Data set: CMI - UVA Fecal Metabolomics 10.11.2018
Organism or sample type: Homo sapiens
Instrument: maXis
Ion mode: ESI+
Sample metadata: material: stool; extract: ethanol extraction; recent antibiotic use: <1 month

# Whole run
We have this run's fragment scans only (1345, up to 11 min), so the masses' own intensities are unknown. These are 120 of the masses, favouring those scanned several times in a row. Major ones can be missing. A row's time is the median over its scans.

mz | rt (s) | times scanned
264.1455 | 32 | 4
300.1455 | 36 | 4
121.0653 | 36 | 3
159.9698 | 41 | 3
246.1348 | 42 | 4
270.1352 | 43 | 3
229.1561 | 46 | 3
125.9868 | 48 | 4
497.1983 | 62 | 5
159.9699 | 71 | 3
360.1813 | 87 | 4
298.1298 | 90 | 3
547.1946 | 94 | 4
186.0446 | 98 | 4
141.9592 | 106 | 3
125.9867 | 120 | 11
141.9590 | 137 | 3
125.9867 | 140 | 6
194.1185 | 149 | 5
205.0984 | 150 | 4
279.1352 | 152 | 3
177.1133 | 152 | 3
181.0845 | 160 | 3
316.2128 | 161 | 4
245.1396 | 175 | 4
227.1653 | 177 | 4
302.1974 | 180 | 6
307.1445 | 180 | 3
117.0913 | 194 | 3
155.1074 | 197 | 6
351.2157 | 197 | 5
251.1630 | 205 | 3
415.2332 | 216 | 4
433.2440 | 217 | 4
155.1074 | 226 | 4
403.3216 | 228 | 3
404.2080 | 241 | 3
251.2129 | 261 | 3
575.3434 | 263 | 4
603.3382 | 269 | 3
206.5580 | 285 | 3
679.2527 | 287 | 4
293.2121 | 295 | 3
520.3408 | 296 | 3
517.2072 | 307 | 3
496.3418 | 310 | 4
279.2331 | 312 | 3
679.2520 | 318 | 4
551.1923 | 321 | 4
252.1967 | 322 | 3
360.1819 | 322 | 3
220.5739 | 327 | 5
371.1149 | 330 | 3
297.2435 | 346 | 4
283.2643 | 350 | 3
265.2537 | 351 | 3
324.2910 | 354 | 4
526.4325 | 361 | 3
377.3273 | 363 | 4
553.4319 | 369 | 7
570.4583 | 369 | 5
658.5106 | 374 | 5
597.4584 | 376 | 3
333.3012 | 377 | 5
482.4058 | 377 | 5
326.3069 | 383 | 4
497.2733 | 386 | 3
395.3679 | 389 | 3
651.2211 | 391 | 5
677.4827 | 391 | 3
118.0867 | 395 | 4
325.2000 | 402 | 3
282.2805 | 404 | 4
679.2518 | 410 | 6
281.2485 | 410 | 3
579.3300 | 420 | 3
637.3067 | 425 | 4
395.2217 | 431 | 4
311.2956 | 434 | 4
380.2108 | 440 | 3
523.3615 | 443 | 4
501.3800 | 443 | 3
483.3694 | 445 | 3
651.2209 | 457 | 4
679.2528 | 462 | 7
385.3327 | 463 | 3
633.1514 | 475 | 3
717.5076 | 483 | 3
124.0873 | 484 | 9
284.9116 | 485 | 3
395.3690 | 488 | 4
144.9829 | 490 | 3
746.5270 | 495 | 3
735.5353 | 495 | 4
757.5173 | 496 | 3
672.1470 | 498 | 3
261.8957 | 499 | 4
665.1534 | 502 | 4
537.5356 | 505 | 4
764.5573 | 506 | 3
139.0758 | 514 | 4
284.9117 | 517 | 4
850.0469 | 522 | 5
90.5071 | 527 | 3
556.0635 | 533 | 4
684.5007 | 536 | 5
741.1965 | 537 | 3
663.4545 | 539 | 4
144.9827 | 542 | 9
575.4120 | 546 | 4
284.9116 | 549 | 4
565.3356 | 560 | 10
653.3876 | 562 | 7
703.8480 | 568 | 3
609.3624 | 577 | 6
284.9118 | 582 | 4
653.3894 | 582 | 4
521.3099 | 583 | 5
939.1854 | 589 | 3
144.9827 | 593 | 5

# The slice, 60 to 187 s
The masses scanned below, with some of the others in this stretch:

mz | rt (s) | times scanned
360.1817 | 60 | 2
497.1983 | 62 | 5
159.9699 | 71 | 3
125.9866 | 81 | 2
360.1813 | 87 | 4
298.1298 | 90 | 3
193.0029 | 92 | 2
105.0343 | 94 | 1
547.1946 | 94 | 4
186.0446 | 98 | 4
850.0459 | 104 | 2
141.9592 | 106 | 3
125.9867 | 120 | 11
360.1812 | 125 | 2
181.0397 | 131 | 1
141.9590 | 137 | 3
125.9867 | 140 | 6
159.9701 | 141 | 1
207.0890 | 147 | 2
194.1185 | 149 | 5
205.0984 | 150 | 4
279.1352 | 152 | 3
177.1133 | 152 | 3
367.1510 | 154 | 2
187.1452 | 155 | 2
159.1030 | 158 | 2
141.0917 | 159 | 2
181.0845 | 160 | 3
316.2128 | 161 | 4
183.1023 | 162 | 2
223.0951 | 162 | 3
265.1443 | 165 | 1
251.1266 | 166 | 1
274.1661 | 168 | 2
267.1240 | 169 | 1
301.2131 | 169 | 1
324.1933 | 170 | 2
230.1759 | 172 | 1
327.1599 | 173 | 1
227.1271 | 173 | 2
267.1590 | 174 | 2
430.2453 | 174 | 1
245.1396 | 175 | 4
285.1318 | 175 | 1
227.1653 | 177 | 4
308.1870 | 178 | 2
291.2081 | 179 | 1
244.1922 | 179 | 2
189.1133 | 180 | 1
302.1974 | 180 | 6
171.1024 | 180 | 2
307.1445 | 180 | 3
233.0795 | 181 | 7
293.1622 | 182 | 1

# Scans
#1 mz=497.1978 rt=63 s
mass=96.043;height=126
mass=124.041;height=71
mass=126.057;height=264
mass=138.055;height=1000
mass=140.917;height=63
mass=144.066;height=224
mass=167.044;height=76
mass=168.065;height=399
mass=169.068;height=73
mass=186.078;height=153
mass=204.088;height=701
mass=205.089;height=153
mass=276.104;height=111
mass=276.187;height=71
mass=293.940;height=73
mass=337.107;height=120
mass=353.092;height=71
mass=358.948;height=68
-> Likely formula C19H32N2O13 ([M+H]+, ion C19H33N2O13+). Confidence 0.86. Class: Organooxygen compounds. A better scan would help confirm this.
Fragment ions:
  m/z 126.057 C6H8NO2+
  m/z 138.055 C7H8NO2+
  m/z 144.066 C6H10NO3+
  m/z 167.044 C7H7N2O3+
  m/z 186.078 C11H10N2O+•
  m/z 204.088 C8H14NO5+
Possible structures for C19H32N2O13 [M+H]+ (probability):
  (NAG)(NAM)-None, CC(=O)NC1C(OC2C(CO)OC(O)C(NC(C)=O)C2OC(C)C(=O)O)OC(CO)C(O)C1O, p=0.19
  beta-MurNAc-(1->4)-GlcpNAc, CC(=O)NC1C(O)OC(CO)C(OC2OC(CO)C(O)C(OC(C)C(=O)O)C2NC(C)=O)C1O, p=0.16
  CC(=O)NC(C=O)C(OC(=O)C(C)OC1C(O)C(CO)OC(O)C1NC(C)=O)C(O)C(O)CO, p=0.03
  something else, p=0.62

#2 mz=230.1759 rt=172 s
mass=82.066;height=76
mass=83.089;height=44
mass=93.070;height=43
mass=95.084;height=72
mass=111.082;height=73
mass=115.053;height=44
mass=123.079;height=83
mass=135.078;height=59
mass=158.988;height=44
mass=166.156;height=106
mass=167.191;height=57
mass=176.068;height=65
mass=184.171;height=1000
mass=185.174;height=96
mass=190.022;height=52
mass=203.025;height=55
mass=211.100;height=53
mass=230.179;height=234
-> Likely formula C12H23NO3 ([M+H]+, ion C12H24NO3+). Confidence 0.87. Class: Carboxylic acids and derivatives.
Fragment ions:
  m/z 82.066 C5H8N+
  m/z 93.070 C7H9+
  m/z 111.082 C7H11O+
  m/z 184.171 C11H22NO+ (CH2O2 lost)
  m/z 230.179 C12H24NO3+ precursor

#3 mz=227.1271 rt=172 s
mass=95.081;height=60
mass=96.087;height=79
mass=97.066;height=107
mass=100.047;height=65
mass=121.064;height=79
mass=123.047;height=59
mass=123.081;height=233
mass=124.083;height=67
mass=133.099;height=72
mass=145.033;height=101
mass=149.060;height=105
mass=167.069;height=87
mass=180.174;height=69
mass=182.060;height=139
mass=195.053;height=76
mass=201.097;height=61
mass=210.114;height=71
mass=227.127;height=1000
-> Ion formula C12H19O4+; adduct and structure open. A better scan would help confirm this.

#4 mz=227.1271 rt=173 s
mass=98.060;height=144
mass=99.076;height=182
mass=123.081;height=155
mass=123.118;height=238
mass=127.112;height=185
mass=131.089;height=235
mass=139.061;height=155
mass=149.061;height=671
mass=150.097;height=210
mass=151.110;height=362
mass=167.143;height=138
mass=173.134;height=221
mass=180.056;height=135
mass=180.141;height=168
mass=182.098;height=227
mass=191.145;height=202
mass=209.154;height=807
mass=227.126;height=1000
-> Small ions: 123.118 C9H15+.

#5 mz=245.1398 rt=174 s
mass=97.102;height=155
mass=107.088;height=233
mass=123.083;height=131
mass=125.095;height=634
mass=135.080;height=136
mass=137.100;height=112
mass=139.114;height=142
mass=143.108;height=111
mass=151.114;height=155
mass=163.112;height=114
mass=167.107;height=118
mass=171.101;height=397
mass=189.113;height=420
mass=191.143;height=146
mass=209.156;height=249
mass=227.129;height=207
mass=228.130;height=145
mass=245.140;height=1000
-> Mass differences fit H2O to 227.129. Small ions: 143.108 C8H15O2+, 97.102 C7H13+.

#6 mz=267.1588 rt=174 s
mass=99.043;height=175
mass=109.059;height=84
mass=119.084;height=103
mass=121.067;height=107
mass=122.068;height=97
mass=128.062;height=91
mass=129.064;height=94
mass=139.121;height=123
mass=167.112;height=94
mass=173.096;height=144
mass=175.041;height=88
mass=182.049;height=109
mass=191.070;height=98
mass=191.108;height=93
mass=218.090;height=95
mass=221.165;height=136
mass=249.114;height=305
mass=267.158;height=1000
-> Ion formula C15H23O4+; adduct and structure open. A better scan would help confirm this.

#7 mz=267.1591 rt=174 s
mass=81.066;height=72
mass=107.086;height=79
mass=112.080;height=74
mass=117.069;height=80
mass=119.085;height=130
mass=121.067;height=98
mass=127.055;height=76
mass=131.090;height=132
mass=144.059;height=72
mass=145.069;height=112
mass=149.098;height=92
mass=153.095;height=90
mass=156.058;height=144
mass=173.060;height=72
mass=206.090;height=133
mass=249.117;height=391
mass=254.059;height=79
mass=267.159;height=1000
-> Ion formula probably C15H23O4+.

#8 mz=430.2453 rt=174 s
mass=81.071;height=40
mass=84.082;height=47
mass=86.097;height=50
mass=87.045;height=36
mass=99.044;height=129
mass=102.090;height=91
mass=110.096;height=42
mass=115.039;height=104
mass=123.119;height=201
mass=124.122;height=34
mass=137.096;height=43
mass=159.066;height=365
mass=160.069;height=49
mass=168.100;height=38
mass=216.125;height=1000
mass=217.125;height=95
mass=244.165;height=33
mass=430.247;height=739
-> [M+H]+ of C21H35NO8, probably COC(=O)CCC(=O)OCCN1C(C)(C)CC(OC(=O)CCC(=O)OC)CC1(C)C. Confidence 0.75.
Fragment ions:
  m/z 84.082 C5H10N+ tetrahydropyridinium (piperidine type)
  m/z 86.097 C5H12N+
  m/z 99.044 C5H7O2+
  m/z 110.096 C7H12N+
  m/z 115.039 C5H7O3+ from *C(=O)CCC(=O)OC
  m/z 137.096 C9H13O+
  m/z 159.066 C7H11O4+ from *CCOC(=O)CCC(=O)OC
  m/z 216.125 C10H18NO4+
  m/z 430.247 C21H36NO8+ precursor
Possible structures for C21H35NO8 [M+H]+ (probability):
  COC(=O)CCC(=O)OCCN1C(C)(C)CC(OC(=O)CCC(=O)OC)CC1(C)C, p=0.75
  something else, p=0.25

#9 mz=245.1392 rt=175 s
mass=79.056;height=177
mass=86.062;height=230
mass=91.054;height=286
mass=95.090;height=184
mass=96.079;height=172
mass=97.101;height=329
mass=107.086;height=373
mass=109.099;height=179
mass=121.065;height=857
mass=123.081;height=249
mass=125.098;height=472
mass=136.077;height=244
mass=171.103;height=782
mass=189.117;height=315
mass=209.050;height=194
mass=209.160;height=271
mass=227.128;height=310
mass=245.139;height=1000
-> Ion formula probably C12H21O5+.

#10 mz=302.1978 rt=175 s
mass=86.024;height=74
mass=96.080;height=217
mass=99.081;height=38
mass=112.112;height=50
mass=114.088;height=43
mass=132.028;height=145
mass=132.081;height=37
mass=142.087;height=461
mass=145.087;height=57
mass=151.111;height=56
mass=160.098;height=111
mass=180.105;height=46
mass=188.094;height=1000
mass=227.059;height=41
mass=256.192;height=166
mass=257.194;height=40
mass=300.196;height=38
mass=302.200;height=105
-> Likely formula C15H27NO5 ([M+H]+, ion C15H28NO5+).

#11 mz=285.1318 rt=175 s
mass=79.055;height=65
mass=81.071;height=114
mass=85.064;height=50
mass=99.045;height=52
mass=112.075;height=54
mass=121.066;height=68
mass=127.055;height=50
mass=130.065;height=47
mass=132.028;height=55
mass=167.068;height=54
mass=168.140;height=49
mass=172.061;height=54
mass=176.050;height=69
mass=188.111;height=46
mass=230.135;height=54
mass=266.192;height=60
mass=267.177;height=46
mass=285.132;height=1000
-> Ion formula C12H22NaO6+; adduct and structure open. Another ion of the same compound would help confirm this.

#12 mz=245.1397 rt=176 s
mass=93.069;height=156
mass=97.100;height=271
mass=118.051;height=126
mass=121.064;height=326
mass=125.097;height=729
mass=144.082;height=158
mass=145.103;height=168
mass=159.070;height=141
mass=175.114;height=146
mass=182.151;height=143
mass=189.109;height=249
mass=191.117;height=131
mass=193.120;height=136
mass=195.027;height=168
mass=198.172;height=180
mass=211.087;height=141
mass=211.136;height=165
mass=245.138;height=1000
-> Small ions: 144.082 C10H10N+, 125.097 C8H13O+.

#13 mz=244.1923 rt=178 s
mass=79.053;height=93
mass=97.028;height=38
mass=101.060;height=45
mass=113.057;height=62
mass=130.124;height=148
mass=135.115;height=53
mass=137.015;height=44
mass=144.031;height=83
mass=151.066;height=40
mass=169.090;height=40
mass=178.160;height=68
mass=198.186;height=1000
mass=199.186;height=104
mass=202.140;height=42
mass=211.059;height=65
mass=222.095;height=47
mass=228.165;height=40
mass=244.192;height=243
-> Likely formula C13H25NO3 ([M+H]+, ion C13H26NO3+). Confidence 0.82. Class: Carboxylic acids and derivatives.
Fragment ions:
  m/z 101.060 C5H9O2+
  m/z 130.124 C7H16NO+
  m/z 178.160 C12H20N+
  m/z 198.186 C12H24NO+ (CH2O2 lost)
  m/z 244.192 C13H26NO3+ precursor

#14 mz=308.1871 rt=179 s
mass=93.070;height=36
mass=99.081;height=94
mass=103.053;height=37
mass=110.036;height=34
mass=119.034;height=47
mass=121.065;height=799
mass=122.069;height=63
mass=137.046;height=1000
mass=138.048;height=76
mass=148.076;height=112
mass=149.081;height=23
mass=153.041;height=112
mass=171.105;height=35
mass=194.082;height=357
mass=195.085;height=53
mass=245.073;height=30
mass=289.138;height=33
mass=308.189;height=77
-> Ion formula probably C17H26NO4+. A better scan would help confirm this. Confidence 0.78.
Fragment ions:
  m/z 99.081 C6H11O+
  m/z 119.034 C4H7O4+
  m/z 121.065 C8H9O+
  m/z 148.076 C9H10NO+
  m/z 194.082 C10H12NO3+
  m/z 308.189 C17H26NO4+ precursor

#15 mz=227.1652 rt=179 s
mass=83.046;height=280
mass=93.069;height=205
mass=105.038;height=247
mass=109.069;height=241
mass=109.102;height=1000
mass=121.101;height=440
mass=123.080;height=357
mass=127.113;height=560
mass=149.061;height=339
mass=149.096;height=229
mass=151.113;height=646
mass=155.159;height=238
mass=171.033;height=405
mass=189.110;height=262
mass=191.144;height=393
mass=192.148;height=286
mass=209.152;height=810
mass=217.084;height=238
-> Elutes with scan 13, and the two masses fit one molecule, C13H25NO3, as [M+H]+ there and [M+H-NH3]+ here. That would make the ion C13H23O3+.

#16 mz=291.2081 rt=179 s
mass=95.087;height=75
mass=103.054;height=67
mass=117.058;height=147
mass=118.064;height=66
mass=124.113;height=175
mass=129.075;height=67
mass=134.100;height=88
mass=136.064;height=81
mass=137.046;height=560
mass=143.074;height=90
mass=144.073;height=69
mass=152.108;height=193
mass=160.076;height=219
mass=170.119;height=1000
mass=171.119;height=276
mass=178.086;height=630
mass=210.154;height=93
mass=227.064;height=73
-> Likely formula C17H26N2O2 ([M+H]+, ion C17H27N2O2+). A better scan would help confirm this. Confidence 0.74.
Fragment ions:
  m/z 95.087 C7H11+
  m/z 103.054 C8H7+
  m/z 117.058 C8H7N+•
  m/z 124.113 C8H14N+
  m/z 152.108 C9H14NO+
  m/z 160.076 C10H10NO+
  m/z 170.119 C9H16NO2+
  m/z 178.086 C10H12NO2+
Possible structures for C17H26N2O2 [M+H]+ (probability):
  CN(CCC1CNCCC1CC(=O)O)Cc1ccccc1, p=0.15
  something else, p=0.85

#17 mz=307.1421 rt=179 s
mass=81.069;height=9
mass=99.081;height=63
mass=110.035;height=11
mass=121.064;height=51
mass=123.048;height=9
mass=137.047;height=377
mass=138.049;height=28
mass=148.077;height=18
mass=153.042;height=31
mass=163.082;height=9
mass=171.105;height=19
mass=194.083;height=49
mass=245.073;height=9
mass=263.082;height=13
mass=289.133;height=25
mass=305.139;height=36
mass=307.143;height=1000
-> Likely formula C14H18N4O4 ([M+H]+, ion C14H19N4O4+). Confidence 0.75.
Fragment ions:
  m/z 99.081 C6H11O+
  m/z 121.064 C8H9O+
  m/z 137.047 C5H5N4O+
  m/z 148.077 C9H10NO+
  m/z 153.042 C5H5N4O2+
  m/z 194.083 C10H12NO3+
  m/z 289.133 C14H17N4O3+ (H2O lost)
  m/z 307.143 C14H19N4O4+ precursor
Possible structures for C14H18N4O4 [M+H]+ (probability):
  O=C(O)CCCCCCCC(=O)n1cnc2c(=O)[nH]cnc21 (in silico), p=0.14
  CCCC(=O)C(O)C1CCC(n2cnc3c(=O)[nH]cnc32)O1, p=0.05
  CC(C)C(=O)OCC1CCC(n2cnc3c(=O)[nH]cnc32)O1, p=0.03
  something else, p=0.78

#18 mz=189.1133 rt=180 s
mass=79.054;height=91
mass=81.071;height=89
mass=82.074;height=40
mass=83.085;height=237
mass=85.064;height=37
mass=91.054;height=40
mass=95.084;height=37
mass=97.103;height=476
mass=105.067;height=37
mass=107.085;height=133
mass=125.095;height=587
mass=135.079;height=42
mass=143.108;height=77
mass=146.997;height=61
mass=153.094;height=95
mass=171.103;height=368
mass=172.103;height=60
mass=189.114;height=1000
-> [M+H]+ of C9H16O4; best candidate, uncertain: Azelaic acid, O=C(O)CCCCCCCC(=O)O. Confidence 0.68. Class: Fatty Acyls.
Fragment ions:
  m/z 79.054 C6H7+
  m/z 81.071 C6H9+
  m/z 83.085 C6H11+
  m/z 85.064 C5H9O+
  m/z 91.054 C7H7+
  m/z 97.103 C7H13+ (C2H4O4 lost)
  m/z 107.085 C8H11+
  m/z 143.108 C8H15O2+ (CH2O2 lost)
  m/z 171.103 C9H15O3+ (H2O lost)
  m/z 189.114 C9H17O4+ precursor
Possible structures for C9H16O4 [M+H]+ (probability):
  Azelaic acid, O=C(O)CCCCCCCC(=O)O, p=0.68
  something else, p=0.32

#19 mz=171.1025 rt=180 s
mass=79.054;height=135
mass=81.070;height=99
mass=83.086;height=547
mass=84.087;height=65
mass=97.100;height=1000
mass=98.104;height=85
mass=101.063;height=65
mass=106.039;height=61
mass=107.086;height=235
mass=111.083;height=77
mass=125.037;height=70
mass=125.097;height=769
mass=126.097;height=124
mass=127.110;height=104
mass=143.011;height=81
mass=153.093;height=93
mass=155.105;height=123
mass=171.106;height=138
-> Elutes with scan 18, and together they fit one molecule, C9H16O4, as [M+H]+ there and [M+H-H2O]+ here. So this ion is probably C9H15O3+.
Fragment ions:
  m/z 79.054 C6H7+ (C3H8O3 lost)
  m/z 81.070 C6H9+ (C3H6O3 lost)
  m/z 83.086 C6H11+ (C3H4O3 lost)
  m/z 97.100 C7H13+ (C2H2O3 lost)
  m/z 107.086 C8H11+ (CH2O2 + H2O lost)
  m/z 125.097 C8H13O+ (CH2O2 lost)

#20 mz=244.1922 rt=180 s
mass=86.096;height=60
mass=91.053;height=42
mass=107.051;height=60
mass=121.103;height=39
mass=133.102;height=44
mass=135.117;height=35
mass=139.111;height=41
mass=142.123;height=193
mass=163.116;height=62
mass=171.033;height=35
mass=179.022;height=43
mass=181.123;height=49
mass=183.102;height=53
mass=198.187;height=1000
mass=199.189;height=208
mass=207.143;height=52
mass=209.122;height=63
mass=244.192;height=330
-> Likely formula C13H25NO3 ([M+H]+, ion C13H26NO3+). Confidence 0.82. Class: Carboxylic acids and derivatives.
Fragment ions:
  m/z 86.096 C5H12N+
  m/z 107.051 C7H7O+
  m/z 133.102 C10H13+
  m/z 142.123 C8H16NO+
  m/z 181.123 C11H17O2+
  m/z 198.187 C12H24NO+ (CH2O2 lost)
  m/z 244.192 C13H26NO3+ precursor

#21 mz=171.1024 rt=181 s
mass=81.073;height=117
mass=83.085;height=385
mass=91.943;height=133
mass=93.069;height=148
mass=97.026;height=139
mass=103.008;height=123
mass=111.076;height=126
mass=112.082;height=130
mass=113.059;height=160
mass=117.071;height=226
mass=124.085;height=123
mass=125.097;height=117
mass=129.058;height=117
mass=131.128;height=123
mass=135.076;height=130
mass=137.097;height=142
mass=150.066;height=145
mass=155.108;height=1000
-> Appears at about the same time as scan 18, and the two masses fit one molecule, C9H16O4, as [M+H]+ there and [M+H-H2O]+ here. The ion is then C9H15O3+.

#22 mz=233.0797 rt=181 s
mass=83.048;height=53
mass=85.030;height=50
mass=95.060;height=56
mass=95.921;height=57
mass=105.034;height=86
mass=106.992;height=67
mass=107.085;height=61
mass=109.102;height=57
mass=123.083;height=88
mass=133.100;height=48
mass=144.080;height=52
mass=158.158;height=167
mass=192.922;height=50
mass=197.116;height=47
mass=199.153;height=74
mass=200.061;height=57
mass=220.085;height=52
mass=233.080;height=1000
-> Ion formula probably C11H14NaO4+. A better scan would help confirm this.

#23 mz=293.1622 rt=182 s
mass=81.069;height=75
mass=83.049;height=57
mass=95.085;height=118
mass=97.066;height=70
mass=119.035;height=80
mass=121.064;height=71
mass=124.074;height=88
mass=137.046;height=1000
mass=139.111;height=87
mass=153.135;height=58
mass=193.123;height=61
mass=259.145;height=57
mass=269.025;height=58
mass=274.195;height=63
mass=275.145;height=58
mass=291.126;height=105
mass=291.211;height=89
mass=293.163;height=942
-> Tentative formulas, best first: C14H21N4O3+ 0.26. Small ions: 97.066 C6H9O+.

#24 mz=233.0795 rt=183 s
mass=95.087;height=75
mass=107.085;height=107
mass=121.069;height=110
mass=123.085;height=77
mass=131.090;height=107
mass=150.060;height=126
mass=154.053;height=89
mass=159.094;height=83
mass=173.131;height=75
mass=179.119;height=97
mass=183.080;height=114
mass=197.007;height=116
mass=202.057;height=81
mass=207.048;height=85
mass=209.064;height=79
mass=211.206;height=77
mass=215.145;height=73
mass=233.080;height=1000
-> Ion formula probably C11H14NaO4+. A better scan would help confirm this.

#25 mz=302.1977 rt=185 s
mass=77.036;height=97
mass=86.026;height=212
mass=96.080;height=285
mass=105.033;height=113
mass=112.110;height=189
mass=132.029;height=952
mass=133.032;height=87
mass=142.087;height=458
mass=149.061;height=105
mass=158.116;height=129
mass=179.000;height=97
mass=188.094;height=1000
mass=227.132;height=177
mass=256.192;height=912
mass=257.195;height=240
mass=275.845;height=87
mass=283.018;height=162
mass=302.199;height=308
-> Ion formula probably C15H28NO5+. Confidence 0.61.
Fragment ions:
  m/z 105.033 C7H5O+
  m/z 132.029 C4H6NO4+
  m/z 142.087 C7H12NO2+
  m/z 149.061 C9H9O2+
  m/z 188.094 C8H14NO4+
  m/z 256.192 C14H26NO3+ (CH2O2 lost)
  m/z 302.199 C15H28NO5+ precursor

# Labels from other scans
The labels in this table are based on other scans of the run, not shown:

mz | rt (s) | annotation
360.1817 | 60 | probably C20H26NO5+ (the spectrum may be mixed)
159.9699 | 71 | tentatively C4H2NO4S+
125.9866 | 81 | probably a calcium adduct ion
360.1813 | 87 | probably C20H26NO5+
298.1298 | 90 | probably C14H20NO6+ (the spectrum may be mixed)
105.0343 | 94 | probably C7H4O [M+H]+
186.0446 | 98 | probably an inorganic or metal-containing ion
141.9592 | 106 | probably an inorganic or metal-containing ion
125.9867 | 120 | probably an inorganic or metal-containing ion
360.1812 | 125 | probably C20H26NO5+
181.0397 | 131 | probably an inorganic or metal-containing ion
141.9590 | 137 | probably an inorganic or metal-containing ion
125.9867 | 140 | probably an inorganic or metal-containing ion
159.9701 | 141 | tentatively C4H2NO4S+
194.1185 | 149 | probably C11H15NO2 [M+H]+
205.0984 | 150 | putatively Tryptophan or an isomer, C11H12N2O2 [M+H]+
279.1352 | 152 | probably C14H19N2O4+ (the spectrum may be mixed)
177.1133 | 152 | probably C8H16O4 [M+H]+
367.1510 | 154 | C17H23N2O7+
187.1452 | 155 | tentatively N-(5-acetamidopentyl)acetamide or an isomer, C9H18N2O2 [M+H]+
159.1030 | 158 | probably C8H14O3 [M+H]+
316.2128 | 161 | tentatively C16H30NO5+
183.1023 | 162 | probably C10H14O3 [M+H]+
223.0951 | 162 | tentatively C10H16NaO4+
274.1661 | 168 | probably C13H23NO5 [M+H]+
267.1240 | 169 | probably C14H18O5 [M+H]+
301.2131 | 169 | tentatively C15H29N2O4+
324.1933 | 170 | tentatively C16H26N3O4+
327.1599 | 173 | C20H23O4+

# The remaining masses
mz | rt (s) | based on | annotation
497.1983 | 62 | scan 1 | probably C19H32N2O13 [M+H]+
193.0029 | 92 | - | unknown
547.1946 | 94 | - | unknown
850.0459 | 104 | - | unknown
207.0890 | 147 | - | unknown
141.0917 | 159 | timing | probably [M+H-H2O]+ of the molecule that gives 159.1030 (C8H14O3)
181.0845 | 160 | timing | probably [M+Na]+ of the molecule that gives 159.1030 (C8H14O3)
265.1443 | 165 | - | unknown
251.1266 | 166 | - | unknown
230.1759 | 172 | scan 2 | probably C12H23NO3 [M+H]+
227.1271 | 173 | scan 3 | probably C12H19O4+
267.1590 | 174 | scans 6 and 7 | probably C15H23O4+
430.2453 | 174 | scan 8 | likely COC(=O)CCC(=O)OCCN1C(C)(C)CC(OC(=O)CCC(=O)OC)CC1(C)C, C21H35NO8 [M+H]+, usually a lab contaminant
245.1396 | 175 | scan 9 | tentatively C12H21O5+
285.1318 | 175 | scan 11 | probably C12H22NaO6+
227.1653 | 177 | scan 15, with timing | probably [M+H-NH3]+ of the molecule that gives 244.1922 (C13H25NO3)
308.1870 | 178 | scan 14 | tentatively C17H26NO4+
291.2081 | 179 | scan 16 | probably C17H26N2O2 [M+H]+
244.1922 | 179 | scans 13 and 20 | probably C13H25NO3 [M+H]+
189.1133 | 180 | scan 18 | tentatively Azelaic acid, C9H16O4 [M+H]+
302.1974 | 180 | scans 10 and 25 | probably C15H27NO5 [M+H]+
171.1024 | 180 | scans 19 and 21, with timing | probably [M+H-H2O]+ of the molecule that gives 189.1133 (tentatively Azelaic acid)
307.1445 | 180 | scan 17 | probably C14H18N4O4 [M+H]+
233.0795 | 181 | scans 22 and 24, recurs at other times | tentatively C11H14NaO4+ (perhaps background, or a peak's tail)
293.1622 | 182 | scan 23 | unknown

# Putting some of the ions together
- At 158 s, 3 masses probably come from one molecule, C8H14O3: 159.1030 [M+H]+, 181.0845 [M+Na]+ and 141.0917 [M+H-H2O]+.
- At 179 s, 2 masses probably come from one molecule, C13H25NO3: 244.1922 [M+H]+ and 227.1653 [M+H-NH3]+.
- At 180 s, 2 masses probably come from one molecule, tentatively Azelaic acid (C9H16O4): 189.1133 [M+H]+ and 171.1024 [M+H-H2O]+.